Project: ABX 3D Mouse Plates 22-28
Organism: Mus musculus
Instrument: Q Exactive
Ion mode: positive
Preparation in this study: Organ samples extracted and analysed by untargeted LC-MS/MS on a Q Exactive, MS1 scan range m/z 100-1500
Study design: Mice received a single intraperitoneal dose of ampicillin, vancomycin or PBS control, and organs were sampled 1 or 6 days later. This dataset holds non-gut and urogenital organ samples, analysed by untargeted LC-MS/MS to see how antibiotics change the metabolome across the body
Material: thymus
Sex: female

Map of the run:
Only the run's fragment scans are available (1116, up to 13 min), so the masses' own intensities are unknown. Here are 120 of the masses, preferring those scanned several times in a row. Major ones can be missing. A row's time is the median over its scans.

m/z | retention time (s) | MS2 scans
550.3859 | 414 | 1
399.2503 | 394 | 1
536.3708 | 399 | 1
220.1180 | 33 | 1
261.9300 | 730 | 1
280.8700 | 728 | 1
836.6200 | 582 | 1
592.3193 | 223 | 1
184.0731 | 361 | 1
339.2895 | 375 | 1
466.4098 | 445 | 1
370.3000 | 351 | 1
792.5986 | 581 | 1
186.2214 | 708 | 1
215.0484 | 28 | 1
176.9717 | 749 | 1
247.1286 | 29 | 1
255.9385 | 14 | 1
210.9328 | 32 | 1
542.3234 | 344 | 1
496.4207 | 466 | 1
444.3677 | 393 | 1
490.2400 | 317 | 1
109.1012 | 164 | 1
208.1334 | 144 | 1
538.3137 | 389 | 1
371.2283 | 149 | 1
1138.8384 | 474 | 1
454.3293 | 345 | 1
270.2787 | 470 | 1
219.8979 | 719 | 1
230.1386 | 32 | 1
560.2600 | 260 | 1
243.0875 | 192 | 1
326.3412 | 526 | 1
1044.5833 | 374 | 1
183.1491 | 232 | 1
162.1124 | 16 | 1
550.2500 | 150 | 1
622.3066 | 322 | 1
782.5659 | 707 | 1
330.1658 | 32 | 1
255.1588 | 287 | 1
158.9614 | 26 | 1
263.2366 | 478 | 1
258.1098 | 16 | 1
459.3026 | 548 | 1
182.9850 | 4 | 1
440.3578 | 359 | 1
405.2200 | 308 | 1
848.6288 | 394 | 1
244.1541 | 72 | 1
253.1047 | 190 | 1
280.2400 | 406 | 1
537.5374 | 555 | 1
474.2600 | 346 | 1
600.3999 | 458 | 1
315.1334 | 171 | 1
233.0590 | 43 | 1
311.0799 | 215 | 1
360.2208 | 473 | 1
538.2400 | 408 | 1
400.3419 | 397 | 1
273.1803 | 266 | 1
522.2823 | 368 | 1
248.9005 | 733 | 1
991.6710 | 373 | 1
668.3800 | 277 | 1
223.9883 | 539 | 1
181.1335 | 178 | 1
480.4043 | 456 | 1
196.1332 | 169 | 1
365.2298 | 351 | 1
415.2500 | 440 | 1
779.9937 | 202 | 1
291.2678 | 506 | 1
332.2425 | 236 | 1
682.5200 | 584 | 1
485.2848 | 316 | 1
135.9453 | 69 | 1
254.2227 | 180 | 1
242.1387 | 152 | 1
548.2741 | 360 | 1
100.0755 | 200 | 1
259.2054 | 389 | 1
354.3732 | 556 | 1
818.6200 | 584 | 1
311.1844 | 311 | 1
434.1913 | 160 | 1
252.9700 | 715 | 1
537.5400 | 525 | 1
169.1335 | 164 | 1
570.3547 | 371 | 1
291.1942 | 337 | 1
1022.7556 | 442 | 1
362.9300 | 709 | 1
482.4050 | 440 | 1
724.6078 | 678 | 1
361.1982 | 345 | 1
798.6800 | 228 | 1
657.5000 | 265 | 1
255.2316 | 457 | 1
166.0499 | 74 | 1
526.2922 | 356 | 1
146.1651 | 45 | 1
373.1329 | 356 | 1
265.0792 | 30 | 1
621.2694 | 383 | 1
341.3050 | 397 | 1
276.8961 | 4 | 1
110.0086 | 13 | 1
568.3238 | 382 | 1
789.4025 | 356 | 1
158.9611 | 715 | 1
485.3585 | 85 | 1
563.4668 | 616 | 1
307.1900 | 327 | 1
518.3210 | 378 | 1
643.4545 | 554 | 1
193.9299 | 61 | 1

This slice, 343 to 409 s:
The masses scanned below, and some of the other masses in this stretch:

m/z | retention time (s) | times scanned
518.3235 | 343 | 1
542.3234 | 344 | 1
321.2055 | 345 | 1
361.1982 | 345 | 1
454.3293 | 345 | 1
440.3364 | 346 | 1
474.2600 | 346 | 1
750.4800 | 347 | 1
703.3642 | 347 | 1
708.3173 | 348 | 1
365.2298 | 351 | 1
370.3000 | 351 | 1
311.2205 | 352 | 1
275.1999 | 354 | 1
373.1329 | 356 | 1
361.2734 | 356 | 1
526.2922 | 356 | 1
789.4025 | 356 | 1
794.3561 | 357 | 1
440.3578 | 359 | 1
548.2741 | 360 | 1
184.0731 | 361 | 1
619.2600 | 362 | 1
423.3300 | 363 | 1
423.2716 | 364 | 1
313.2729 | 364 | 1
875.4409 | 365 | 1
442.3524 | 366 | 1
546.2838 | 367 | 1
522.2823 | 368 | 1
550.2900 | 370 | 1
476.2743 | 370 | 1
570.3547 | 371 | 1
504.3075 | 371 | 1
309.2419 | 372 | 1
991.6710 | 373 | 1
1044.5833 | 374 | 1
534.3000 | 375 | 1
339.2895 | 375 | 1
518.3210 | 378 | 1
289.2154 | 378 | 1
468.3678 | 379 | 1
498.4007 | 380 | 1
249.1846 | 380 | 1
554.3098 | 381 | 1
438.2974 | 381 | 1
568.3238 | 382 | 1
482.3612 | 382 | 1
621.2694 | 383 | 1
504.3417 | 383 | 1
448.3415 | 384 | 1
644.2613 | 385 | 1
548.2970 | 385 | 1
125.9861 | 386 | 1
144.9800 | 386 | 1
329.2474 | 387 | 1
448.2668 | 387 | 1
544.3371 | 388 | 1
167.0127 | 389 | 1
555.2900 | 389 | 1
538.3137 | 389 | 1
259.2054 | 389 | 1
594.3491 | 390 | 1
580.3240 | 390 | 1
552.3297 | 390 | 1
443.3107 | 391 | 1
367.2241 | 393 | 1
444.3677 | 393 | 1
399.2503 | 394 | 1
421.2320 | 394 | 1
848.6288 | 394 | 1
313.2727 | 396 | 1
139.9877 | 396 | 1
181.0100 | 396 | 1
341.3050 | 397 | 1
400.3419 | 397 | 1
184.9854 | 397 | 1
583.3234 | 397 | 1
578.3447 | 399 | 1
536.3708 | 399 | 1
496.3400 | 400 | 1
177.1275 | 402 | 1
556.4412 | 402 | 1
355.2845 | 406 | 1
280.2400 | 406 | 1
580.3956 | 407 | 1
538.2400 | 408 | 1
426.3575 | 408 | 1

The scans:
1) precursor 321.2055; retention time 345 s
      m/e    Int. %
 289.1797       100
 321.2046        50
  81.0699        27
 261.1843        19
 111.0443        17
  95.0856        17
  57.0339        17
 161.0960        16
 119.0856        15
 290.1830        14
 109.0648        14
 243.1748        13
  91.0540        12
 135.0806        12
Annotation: Composition C19H29O4+; not identified further. Confidence 1.00.
Annotated peaks:
  57.0339 C3H5O+
  81.0699 C6H9+
  91.0540 C7H7+
  95.0856 C7H11+
  109.0648 C7H9O+
  111.0443 C6H7O2+
  119.0856 C9H11+
  135.0806 C9H11O+
  161.0960 C11H13O+
  243.1748 C17H23O+ (C2H6O3 lost)
  261.1843 C17H25O2+ (C2H4O2 lost)
  289.1797 C18H25O3+ (CH4O lost)
  321.2046 C19H29O4+ (precursor)
Candidates for C19H28O4 [M+H]+, with the chance of each:
  0.11 CCC(=O)C=CC1=C(CCCCCCCC(=O)OC)C(=O)CC1
  0.08 CCC1=C(C=CC(=O)CCCCCCCC(=O)OC)CCC1=O
  0.81 other

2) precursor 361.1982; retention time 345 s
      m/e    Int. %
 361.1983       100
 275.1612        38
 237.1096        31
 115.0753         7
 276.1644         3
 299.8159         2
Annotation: Ion C19H30NaO5+, likely [M+Na]+ of C19H30O5; structure open. Confidence 0.96.
Annotated peaks:
  115.0753 C6H11O2+
  237.1096 C11H18NaO4+
  275.1612 C15H24NaO3+ (C4H6O2 lost)
  361.1983 C19H30NaO5+ (precursor)

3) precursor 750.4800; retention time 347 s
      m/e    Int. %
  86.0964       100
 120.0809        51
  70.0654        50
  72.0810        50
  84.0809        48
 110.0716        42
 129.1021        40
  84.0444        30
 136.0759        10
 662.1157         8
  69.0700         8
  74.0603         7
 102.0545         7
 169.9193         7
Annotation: Fragments with one fitting formula: 136.0759 C8H10NO+, 129.1021 C6H13N2O+, 120.0809 C8H10N+, 110.0716 C5H8N3+, 102.0545 C4H8NO2+, 86.0964 C5H12N+, 84.0809 C5H10N+, 84.0444 C4H6NO+, 74.0603 C3H8NO+, 72.0810 C4H10N+, 70.0654 C4H8N+, 69.0700 C5H9+. No confident formula. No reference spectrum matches.

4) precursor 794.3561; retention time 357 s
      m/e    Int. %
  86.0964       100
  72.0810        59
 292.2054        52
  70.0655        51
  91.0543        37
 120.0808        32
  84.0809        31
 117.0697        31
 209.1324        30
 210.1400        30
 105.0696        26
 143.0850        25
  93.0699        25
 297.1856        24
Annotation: Fragments with one fitting formula: 143.0850 C11H11+, 120.0808 C8H10N+, 117.0697 C9H9+, 105.0696 C8H9+, 93.0699 C7H9+, 91.0543 C7H7+, 86.0964 C5H12N+, 84.0809 C5H10N+, 72.0810 C4H10N+, 70.0655 C4H8N+. No confident formula. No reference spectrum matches.

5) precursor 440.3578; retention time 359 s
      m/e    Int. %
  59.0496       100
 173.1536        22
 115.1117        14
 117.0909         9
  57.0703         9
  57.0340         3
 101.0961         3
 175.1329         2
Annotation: Ion C22H50NO7+, likely [M+NH4]+ of C22H46O7; structure open. Confidence 0.95. Class: Organooxygen compounds.
Annotated peaks:
  57.0703 C4H9+
  59.0496 C3H7O+
  115.1117 C7H15O+
  117.0909 C6H13O2+
  173.1536 C10H21O2+
Candidates for C22H46O7 [M+NH4]+, with the chance of each:
  0.29 CCCCOCC(C)OCC(C)OCC(C)OCC(C)OCC(C)OCC(C)O
  0.18 CCCCOC(C)COC(C)COC(C)COC(C)COC(C)COC(C)CO
  0.04 CC(C)COC(C)COC(C)COC(C)COC(C)COC(C)COC(C)CO
  0.49 other

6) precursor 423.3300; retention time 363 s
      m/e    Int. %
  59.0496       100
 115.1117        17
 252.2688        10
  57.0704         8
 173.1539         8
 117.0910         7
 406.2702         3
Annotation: Comes out with scan 5, and together they fit one molecule, C22H46O7, as [M+NH4]+ there and [M+H]+ here. The ion is then C22H47O7+.
Annotated peaks:
  57.0704 C4H9+
  59.0496 C3H7O+
  115.1117 C7H15O+
  117.0910 C6H13O2+
  173.1539 C10H21O2+
Candidates for C22H46O7 [M+H]+, with the chance of each:
  0.23 CCCCOCC(C)OCC(C)OCC(C)OCC(C)OCC(C)OCC(C)O
  0.06 CCCCOC(C)COC(C)COC(C)COC(C)COC(C)COC(C)CO
  0.05 CC(C)COC(C)COC(C)COC(C)COC(C)COC(C)COC(C)CO
  0.66 other

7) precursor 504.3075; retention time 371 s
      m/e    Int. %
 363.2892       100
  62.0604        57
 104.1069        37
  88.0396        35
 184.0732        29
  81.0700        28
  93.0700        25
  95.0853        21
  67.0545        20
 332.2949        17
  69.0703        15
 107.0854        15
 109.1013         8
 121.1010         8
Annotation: Composition C25H47NO7P+; not identified further. Confidence 1.00. Class: Glycerophospholipids.
Annotated peaks:
  62.0604 C2H8NO+
  67.0545 C5H7+
  69.0703 C5H9+
  81.0700 C6H9+
  88.0396 C3H6NO2+
  93.0700 C7H9+
  95.0853 C7H11+
  104.1069 C5H14NO+
  107.0854 C8H11+
  109.1013 C8H13+
  121.1010 C9H13+
  184.0732 C5H15NO4P+
  332.2949 C22H38NO+
  363.2892 C23H39O3+

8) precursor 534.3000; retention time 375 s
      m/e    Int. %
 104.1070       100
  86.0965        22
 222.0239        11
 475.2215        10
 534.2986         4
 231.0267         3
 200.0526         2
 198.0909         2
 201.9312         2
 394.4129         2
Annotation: Fragments with one fitting formula: 104.1070 C5H14NO+, 86.0965 C5H12N+. No confident formula. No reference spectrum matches.

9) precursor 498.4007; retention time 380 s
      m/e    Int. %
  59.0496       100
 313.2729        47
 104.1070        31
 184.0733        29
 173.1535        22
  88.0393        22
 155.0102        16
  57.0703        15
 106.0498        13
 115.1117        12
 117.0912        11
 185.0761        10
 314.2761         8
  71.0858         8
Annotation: Composition C25H56NO8+; not identified further. Confidence 0.93. Class: Organooxygen compounds. This scan alone may not settle the call.
Annotated peaks:
  57.0703 C4H9+
  59.0496 C3H7O+
  71.0858 C5H11+
  115.1117 C7H15O+
  117.0912 C6H13O2+
  173.1535 C10H21O2+

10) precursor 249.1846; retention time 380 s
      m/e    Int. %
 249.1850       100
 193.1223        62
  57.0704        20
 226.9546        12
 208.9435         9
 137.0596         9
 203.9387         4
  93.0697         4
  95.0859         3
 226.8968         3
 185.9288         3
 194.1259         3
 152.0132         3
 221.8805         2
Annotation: [M+H]+ of C16H24O2, probably 3',5'-Bis(tert-butyl)-4'-hydroxyacetophenone, CC(=O)c1cc(C(C)(C)C)c(O)c(C(C)(C)C)c1. Confidence 0.70.
Annotated peaks:
  57.0704 C4H9+ (*C(C)(C)C)
  93.0697 C7H9+
  95.0859 C7H11+
  137.0596 C8H9O2+
  193.1223 C12H17O2+ (*c1cc(C(C)=O)cc(C(C)(C)C)c1O)
  249.1850 C16H25O2+ (precursor)
Candidates for C16H24O2 [M+H]+, with the chance of each:
  0.70 3',5'-Bis(tert-butyl)-4'-hydroxyacetophenone, CC(=O)c1cc(C(C)(C)C)c(O)c(C(C)(C)C)c1
  0.30 other

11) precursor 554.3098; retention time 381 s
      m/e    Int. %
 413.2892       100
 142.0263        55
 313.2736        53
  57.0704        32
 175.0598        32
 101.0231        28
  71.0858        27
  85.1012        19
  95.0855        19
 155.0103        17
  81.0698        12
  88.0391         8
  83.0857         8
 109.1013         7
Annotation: Probably PE 20:1;O2, C25H48NO10P, as [M+H]+. Confidence 0.81.
Annotated peaks:
  57.0704 C4H9+
  71.0858 C5H11+
  81.0698 C6H9+
  83.0857 C6H11+
  85.1012 C6H13+
  88.0391 C3H6NO2+
  95.0855 C7H11+
  101.0231 C4H5O3+
  109.1013 C8H13+
  142.0263 C2H9NO4P+
  155.0103 C3H8O5P+
  175.0598 C7H11O5+
  313.2736 C19H37O3+
  413.2892 C23H41O6+

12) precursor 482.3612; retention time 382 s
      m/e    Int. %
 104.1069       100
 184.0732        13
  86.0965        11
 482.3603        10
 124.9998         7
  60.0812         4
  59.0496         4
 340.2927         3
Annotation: Lipid LPC O-16:0 (C24H52NO6P, [M+H]+), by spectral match. Class: ether lysophosphatidylcholine.
Annotated peaks:
  60.0812 C3H10N+
  86.0965 C5H12N+
  104.1069 C5H14NO+
  124.9998 C2H6O4P+
  184.0732 C5H15NO4P+
  482.3603 C24H53NO6P+ (precursor)

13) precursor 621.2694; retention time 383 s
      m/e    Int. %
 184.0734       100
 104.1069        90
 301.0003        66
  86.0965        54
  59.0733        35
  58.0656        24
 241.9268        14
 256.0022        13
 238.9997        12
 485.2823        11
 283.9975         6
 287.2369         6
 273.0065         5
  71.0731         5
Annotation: Fragments with one fitting formula: 104.1069 C5H14NO+, 86.0965 C5H12N+, 58.0656 C3H8N+. No confident formula. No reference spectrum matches.

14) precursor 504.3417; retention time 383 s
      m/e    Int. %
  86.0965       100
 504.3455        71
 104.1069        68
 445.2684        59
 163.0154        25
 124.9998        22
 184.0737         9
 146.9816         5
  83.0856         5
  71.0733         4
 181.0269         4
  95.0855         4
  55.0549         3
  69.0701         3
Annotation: Comes out with scan 12, and together they fit one molecule, C24H52NO6P, as [M+H]+ there and [M+Na]+ here. So this ion is probably C24H52NNaO6P+.
Annotated peaks:
  83.0856 C6H11+
  86.0965 C5H12N+
  95.0855 C7H11+
  104.1069 C5H14NO+
  146.9816 C2H5NaO4P+
  445.2684 C21H43NaO6P+ (C3H9N lost)
  504.3455 C24H52NNaO6P+ (precursor)

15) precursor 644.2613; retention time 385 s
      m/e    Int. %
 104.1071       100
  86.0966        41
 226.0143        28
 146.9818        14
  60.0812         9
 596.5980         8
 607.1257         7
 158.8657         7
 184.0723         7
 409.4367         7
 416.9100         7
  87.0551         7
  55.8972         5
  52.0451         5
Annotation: Fragments with one fitting formula: 104.1071 C5H14NO+, 87.0551 C3H7N2O+, 86.0966 C5H12N+, 60.0812 C3H10N+. Ranked ion formulas (unconfirmed): C23H42N5O16+ 0.15. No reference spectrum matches.

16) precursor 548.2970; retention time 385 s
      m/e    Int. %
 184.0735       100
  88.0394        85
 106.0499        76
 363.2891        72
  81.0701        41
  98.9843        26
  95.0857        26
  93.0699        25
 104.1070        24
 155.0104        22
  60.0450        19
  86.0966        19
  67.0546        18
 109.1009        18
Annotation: A weak lead: LPS 20:3, C26H46NO9P, [M+H]+. Confidence 0.52.
Annotated peaks:
  60.0450 C2H6NO+
  67.0546 C5H7+
  81.0701 C6H9+
  86.0966 C5H12N+
  88.0394 C3H6NO2+
  93.0699 C7H9+
  95.0857 C7H11+
  98.9843 H4O4P+
  104.1070 C5H14NO+
  106.0499 C3H8NO3+
  109.1009 C8H13+
  155.0104 C3H8O5P+
  184.0735 C5H15NO4P+
  363.2891 C23H39O3+

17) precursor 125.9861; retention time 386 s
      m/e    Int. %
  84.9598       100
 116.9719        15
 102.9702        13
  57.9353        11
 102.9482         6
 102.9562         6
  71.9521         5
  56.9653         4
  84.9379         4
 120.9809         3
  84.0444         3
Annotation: Likely inorganic or metal-containing ion. Confidence 0.80.

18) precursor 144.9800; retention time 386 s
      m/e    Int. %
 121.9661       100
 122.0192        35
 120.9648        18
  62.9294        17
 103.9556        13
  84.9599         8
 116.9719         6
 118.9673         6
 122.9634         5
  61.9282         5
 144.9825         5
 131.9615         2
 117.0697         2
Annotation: Likely inorganic or metal-containing ion. Confidence 0.80.

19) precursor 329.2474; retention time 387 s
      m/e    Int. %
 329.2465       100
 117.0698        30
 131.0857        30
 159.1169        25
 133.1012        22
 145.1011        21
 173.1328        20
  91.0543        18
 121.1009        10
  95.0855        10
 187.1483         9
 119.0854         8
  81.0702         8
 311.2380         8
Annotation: Probably FA 22:5;O, C22H34O3, as [M+H-H2O]+. Confidence 0.81.
Annotated peaks:
  81.0702 C6H9+
  91.0543 C7H7+
  95.0855 C7H11+
  117.0698 C9H9+
  119.0854 C9H11+
  121.1009 C9H13+
  131.0857 C10H11+
  133.1012 C10H13+
  145.1011 C11H13+
  159.1169 C12H15+
  173.1328 C13H17+
  187.1483 C14H19+
  311.2380 C22H31O+ (H2O lost)
  329.2465 C22H33O2+ (precursor)

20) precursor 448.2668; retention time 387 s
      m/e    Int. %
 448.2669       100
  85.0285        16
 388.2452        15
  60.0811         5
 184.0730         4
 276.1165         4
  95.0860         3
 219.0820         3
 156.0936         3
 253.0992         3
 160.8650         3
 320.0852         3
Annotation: Tentative composition C23H39NNaO6+. This scan alone may not settle the call. Confidence 0.79.
Annotated peaks:
  60.0811 C3H10N+
  85.0285 C4H5O2+
  95.0860 C7H11+
  156.0936 C12H12+•
  388.2452 C21H35NNaO4+ (C2H4O2 lost)
  448.2669 C23H39NNaO6+ (precursor)

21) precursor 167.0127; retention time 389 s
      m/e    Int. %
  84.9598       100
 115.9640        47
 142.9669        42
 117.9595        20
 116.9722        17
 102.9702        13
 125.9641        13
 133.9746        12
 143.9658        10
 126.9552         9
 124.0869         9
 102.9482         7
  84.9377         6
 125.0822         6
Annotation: Likely inorganic or metal-containing ion. Confidence 0.80.

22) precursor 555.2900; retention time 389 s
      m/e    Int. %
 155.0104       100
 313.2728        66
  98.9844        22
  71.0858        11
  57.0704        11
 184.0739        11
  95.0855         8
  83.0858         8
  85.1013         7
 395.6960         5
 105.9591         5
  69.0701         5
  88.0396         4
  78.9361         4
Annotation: A weak lead: LPI 16:0, C25H49O12P, [M+H-H2O]+. Confidence 0.63.
Annotated peaks:
  57.0704 C4H9+
  69.0701 C5H9+
  71.0858 C5H11+
  83.0858 C6H11+
  85.1013 C6H13+
  95.0855 C7H11+
  98.9844 H4O4P+
  155.0104 C3H8O5P+
  313.2728 C19H37O3+

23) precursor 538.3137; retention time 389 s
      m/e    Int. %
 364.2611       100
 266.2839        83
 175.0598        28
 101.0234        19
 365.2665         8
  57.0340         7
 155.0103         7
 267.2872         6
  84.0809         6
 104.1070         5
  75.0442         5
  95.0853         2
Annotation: A weak lead: PE O-20:2;O2, C25H48NO9P, [M+H]+. Confidence 0.75.
Annotated peaks:
  57.0340 C3H5O+
  75.0442 C3H7O2+
  84.0809 C5H10N+
  101.0234 C4H5O3+
  104.1070 C5H14NO+
  155.0103 C3H8O5P+
  175.0598 C7H11O5+
  266.2839 C18H36N+
  364.2611 C18H39NO4P+

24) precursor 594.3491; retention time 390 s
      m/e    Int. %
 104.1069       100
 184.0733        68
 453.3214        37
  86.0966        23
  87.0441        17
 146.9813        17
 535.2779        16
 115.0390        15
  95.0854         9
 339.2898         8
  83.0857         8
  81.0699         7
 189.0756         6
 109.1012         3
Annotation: Fragments with one fitting formula: 115.0390 C5H7O3+, 104.1069 C5H14NO+, 95.0854 C7H11+, 87.0441 C4H7O2+, 86.0966 C5H12N+, 83.0857 C6H11+, 81.0699 C6H9+. No confident formula. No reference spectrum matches.

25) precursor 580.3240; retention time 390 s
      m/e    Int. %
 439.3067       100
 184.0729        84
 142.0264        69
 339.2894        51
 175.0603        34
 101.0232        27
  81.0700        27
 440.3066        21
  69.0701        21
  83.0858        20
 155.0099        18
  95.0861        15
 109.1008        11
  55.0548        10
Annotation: Composition C27H51NO10P+; not identified further. Confidence 0.99. Class: Glycerophospholipids.
Annotated peaks:
  55.0548 C4H7+
  69.0701 C5H9+
  81.0700 C6H9+
  83.0858 C6H11+
  95.0861 C7H11+
  101.0232 C4H5O3+
  109.1008 C8H13+
  142.0264 C2H9NO4P+
  155.0099 C3H8O5P+
  175.0603 C7H11O5+
  184.0729 C5H15NO4P+
  339.2894 C21H39O3+
  439.3067 C25H43O6+
  440.3066 C25H45O4P+•

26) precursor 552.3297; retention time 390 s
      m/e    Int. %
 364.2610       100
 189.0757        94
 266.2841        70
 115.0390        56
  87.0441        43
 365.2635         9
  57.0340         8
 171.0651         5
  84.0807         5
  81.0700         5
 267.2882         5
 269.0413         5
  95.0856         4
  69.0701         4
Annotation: Tentative composition C26H51NO9P+. Confidence 0.58.
Annotated peaks:
  57.0340 C3H5O+
  69.0701 C5H9+
  81.0700 C6H9+
  84.0807 C5H10N+
  87.0441 C4H7O2+
  95.0856 C7H11+
  115.0390 C5H7O3+
  171.0651 C8H11O4+
  189.0757 C8H13O5+
  266.2841 C18H36N+
  269.0413 C8H14O8P+
  364.2610 C18H39NO4P+

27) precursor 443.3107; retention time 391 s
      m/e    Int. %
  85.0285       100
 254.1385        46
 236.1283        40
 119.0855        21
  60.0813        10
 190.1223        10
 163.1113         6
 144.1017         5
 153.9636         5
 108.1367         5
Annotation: Tentative composition C23H43N2O6+. Another ion of the same compound would help confirm this. Confidence 0.67.
Annotated peaks:
  60.0813 C3H10N+
  85.0285 C4H5O2+
  119.0855 C9H11+
  144.1017 C7H14NO2+
  163.1113 C11H15O+
  190.1223 C12H16NO+
  236.1283 C13H18NO3+
  254.1385 C13H20NO4+

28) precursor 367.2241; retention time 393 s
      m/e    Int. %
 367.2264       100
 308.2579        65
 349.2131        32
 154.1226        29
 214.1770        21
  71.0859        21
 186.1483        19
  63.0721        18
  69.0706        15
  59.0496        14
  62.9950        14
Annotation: Tentative composition C22H32NaO3+. This scan alone may not settle the call.

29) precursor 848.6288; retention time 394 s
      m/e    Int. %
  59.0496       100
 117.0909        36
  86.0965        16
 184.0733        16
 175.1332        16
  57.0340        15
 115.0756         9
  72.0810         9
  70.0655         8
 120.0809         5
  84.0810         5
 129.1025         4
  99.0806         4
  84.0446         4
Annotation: [M+NH4]+ of C42H86O15, probably CC(O)COC(C)COC(C)COC(C)COC(C)COC(C)COC(C)COC(C)COC(C)COC(C)COC(C)COC(C)COC(C)COC(C)CO. Confidence 0.77. Class: Organooxygen compounds.
Annotated peaks:
  57.0340 C3H5O+
  59.0496 C3H7O+
  115.0756 C6H11O2+
  117.0909 C6H13O2+
  175.1332 C9H19O3+
Candidates for C42H86O15 [M+NH4]+, with the chance of each:
  0.77 CC(O)COC(C)COC(C)COC(C)COC(C)COC(C)COC(C)COC(C)COC(C)COC(C)COC(C)COC(C)COC(C)COC(C)CO
  0.23 other

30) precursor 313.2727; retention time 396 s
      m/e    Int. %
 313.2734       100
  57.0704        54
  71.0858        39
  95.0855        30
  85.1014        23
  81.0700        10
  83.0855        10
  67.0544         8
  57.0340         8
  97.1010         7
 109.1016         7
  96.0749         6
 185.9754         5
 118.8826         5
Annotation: Probably MG 16:0, C19H38O4, as [M+H-H2O]+. Confidence 0.82.
Annotated peaks:
  57.0340 C3H5O+
  57.0704 C4H9+
  67.0544 C5H7+
  71.0858 C5H11+
  81.0700 C6H9+
  83.0855 C6H11+
  85.1014 C6H13+
  95.0855 C7H11+
  97.1010 C7H13+
  109.1016 C8H13+
  313.2734 C19H37O3+ (precursor)

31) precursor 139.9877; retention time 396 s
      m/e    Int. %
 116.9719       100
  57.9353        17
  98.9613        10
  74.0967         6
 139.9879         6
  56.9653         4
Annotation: Likely inorganic or metal-containing ion. This scan alone may not settle the call. Confidence 0.78.

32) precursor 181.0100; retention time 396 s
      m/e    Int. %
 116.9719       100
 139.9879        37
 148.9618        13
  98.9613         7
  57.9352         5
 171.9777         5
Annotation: Likely inorganic or metal-containing ion. Confidence 0.80.

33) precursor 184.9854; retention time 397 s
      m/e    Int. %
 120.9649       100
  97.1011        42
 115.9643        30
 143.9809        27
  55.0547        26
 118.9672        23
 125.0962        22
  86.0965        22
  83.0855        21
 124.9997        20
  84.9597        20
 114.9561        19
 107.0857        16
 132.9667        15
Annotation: Likely inorganic or metal-containing ion. This scan alone may not settle the call. Confidence 0.78.

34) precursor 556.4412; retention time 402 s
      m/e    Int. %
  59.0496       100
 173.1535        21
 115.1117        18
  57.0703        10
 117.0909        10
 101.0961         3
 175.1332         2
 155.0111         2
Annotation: Ion C28H62NO9+, likely [M+NH4]+ of C28H58O9; structure open. Confidence 0.96. Class: Organooxygen compounds.
Annotated peaks:
  57.0703 C4H9+
  59.0496 C3H7O+
  115.1117 C7H15O+
  117.0909 C6H13O2+
  173.1535 C10H21O2+
Candidates for C28H58O9 [M+NH4]+, with the chance of each:
  0.49 CCCCOCC(C)OCC(C)OCC(C)OCC(C)OCC(C)OCC(C)OCC(C)OCC(C)O
  0.08 CCCCOC(C)COC(C)COC(C)COC(C)COC(C)COC(C)COC(C)COC(C)CO
  0.43 other

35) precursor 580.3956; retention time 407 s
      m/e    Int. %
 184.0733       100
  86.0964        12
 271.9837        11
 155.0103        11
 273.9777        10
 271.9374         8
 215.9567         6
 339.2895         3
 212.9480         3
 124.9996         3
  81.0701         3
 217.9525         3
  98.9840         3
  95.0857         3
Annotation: A weak lead: PC 21:0, C29H58NO8P, [M+H]+. Confidence 0.69.
Annotated peaks:
  86.0964 C5H12N+
  155.0103 C3H8O5P+
  184.0733 C5H15NO4P+

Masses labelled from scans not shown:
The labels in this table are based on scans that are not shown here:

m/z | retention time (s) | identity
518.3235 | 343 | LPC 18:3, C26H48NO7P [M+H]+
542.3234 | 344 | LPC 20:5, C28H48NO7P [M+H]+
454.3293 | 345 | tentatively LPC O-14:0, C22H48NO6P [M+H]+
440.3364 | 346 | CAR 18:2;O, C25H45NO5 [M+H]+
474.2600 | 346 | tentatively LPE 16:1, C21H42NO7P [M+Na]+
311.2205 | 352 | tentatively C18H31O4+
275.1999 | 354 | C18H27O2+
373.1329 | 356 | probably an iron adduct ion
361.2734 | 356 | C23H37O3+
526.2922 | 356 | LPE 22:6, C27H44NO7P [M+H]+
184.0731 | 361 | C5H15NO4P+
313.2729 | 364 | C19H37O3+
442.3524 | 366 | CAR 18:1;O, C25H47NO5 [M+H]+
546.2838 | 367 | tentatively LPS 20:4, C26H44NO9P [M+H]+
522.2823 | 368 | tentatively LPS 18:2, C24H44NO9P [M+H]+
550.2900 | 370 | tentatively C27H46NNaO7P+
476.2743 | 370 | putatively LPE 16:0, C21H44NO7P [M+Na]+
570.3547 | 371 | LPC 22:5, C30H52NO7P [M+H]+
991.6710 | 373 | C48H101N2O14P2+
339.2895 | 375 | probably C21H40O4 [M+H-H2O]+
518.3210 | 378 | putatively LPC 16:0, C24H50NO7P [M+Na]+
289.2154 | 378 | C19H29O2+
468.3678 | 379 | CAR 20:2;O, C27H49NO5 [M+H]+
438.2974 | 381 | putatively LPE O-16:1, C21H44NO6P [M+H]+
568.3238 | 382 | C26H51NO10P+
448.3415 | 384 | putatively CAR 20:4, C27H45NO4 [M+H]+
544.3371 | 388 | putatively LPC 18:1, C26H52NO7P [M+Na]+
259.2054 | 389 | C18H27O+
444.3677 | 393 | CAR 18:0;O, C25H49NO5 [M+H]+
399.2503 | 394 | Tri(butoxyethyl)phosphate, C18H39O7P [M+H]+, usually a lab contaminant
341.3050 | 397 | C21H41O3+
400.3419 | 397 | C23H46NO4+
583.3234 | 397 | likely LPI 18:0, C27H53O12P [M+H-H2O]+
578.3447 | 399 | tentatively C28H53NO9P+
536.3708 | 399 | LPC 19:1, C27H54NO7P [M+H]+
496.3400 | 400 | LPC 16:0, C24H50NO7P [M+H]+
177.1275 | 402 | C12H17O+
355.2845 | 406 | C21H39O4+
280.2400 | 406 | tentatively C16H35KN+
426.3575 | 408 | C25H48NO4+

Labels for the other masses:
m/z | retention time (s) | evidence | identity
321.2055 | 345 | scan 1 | C19H29O4+
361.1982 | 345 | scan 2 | probably C19H30O5 [M+Na]+
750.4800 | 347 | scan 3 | not assigned
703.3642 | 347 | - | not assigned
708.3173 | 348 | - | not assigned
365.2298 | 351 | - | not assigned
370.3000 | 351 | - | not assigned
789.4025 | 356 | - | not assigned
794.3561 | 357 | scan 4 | not assigned
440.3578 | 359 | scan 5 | probably C22H46O7 [M+NH4]+
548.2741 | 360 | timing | probably [M+Na]+ of the molecule that gives 526.2922 (LPE 22:6)
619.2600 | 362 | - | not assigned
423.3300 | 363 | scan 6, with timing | probably [M+H]+ of the molecule that gives 440.3578 (C22H46O7)
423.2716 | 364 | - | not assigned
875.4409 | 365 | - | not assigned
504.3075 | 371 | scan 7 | C25H47NO7P+
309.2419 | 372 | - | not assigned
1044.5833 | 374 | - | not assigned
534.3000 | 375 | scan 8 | not assigned
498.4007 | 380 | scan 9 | probably C25H56NO8+
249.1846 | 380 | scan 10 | likely 3',5'-Bis(tert-butyl)-4'-hydroxyacetophenone, C16H24O2 [M+H]+, usually a lab contaminant
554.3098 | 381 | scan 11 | likely PE 20:1;O2, C25H48NO10P [M+H]+
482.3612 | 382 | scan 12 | putatively LPC O-16:0, C24H52NO6P [M+H]+
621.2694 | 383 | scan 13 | not assigned
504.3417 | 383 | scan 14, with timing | probably [M+Na]+ of the molecule that gives 482.3612 (putatively LPC O-16:0)
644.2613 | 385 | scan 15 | not assigned
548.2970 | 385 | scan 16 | tentatively LPS 20:3, C26H46NO9P [M+H]+
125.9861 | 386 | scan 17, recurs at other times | probably an inorganic or metal-containing ion (perhaps background, or a peak's tail)
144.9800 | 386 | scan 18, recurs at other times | probably an inorganic or metal-containing ion (perhaps background, or a peak's tail)
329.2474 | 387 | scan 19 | likely FA 22:5;O, C22H34O3 [M+H-H2O]+
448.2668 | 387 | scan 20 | tentatively C23H39NNaO6+
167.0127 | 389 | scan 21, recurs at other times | probably an inorganic or metal-containing ion (perhaps background, or a peak's tail)
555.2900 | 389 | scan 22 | tentatively LPI 16:0, C25H49O12P [M+H-H2O]+
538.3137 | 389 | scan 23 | tentatively PE O-20:2;O2, C25H48NO9P [M+H]+
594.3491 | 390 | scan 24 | not assigned
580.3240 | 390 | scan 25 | C27H51NO10P+
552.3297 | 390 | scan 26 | tentatively C26H51NO9P+
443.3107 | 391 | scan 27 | tentatively C23H43N2O6+
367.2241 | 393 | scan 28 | tentatively C22H32NaO3+
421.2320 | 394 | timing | probably [M+Na]+ of the molecule that gives 399.2503 (Tri(butoxyethyl)phosphate), usually a lab contaminant
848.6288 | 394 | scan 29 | likely CC(O)COC(C)COC(C)COC(C)COC(C)COC(C)COC(C)COC(C)COC(C)COC(C)COC(C)COC(C)COC(C)COC(C)CO, C42H86O15 [M+NH4]+, usually a lab contaminant
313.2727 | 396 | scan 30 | likely MG 16:0, C19H38O4 [M+H-H2O]+
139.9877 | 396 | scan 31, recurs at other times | probably an inorganic or metal-containing ion (perhaps background, or a peak's tail)
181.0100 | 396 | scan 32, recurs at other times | probably an inorganic or metal-containing ion (perhaps background, or a peak's tail)
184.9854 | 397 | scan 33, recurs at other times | probably an inorganic or metal-containing ion (perhaps background, or a peak's tail)
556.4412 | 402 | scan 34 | probably C28H58O9 [M+NH4]+, in a PEG-type series, so probably a contaminant
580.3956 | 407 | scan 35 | tentatively PC 21:0, C29H58NO8P [M+H]+
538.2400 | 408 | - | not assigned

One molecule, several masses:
- At 356 s, 2 masses probably come from one molecule, LPE 22:6 (C27H44NO7P): 526.2922 [M+H]+ and 548.2741 [M+Na]+.
- At 359 s, 2 masses probably come from one molecule, C22H46O7: 440.3578 [M+NH4]+ and 423.3300 [M+H]+.
- At 382 s, 2 masses probably come from one molecule, putatively LPC O-16:0 (C24H52NO6P): 482.3612 [M+H]+ and 504.3417 [M+Na]+.
- At 394 s, 2 masses probably come from one molecule, Tri(butoxyethyl)phosphate (C18H39O7P), usually a lab contaminant: 399.2503 [M+H]+ and 421.2320 [M+Na]+.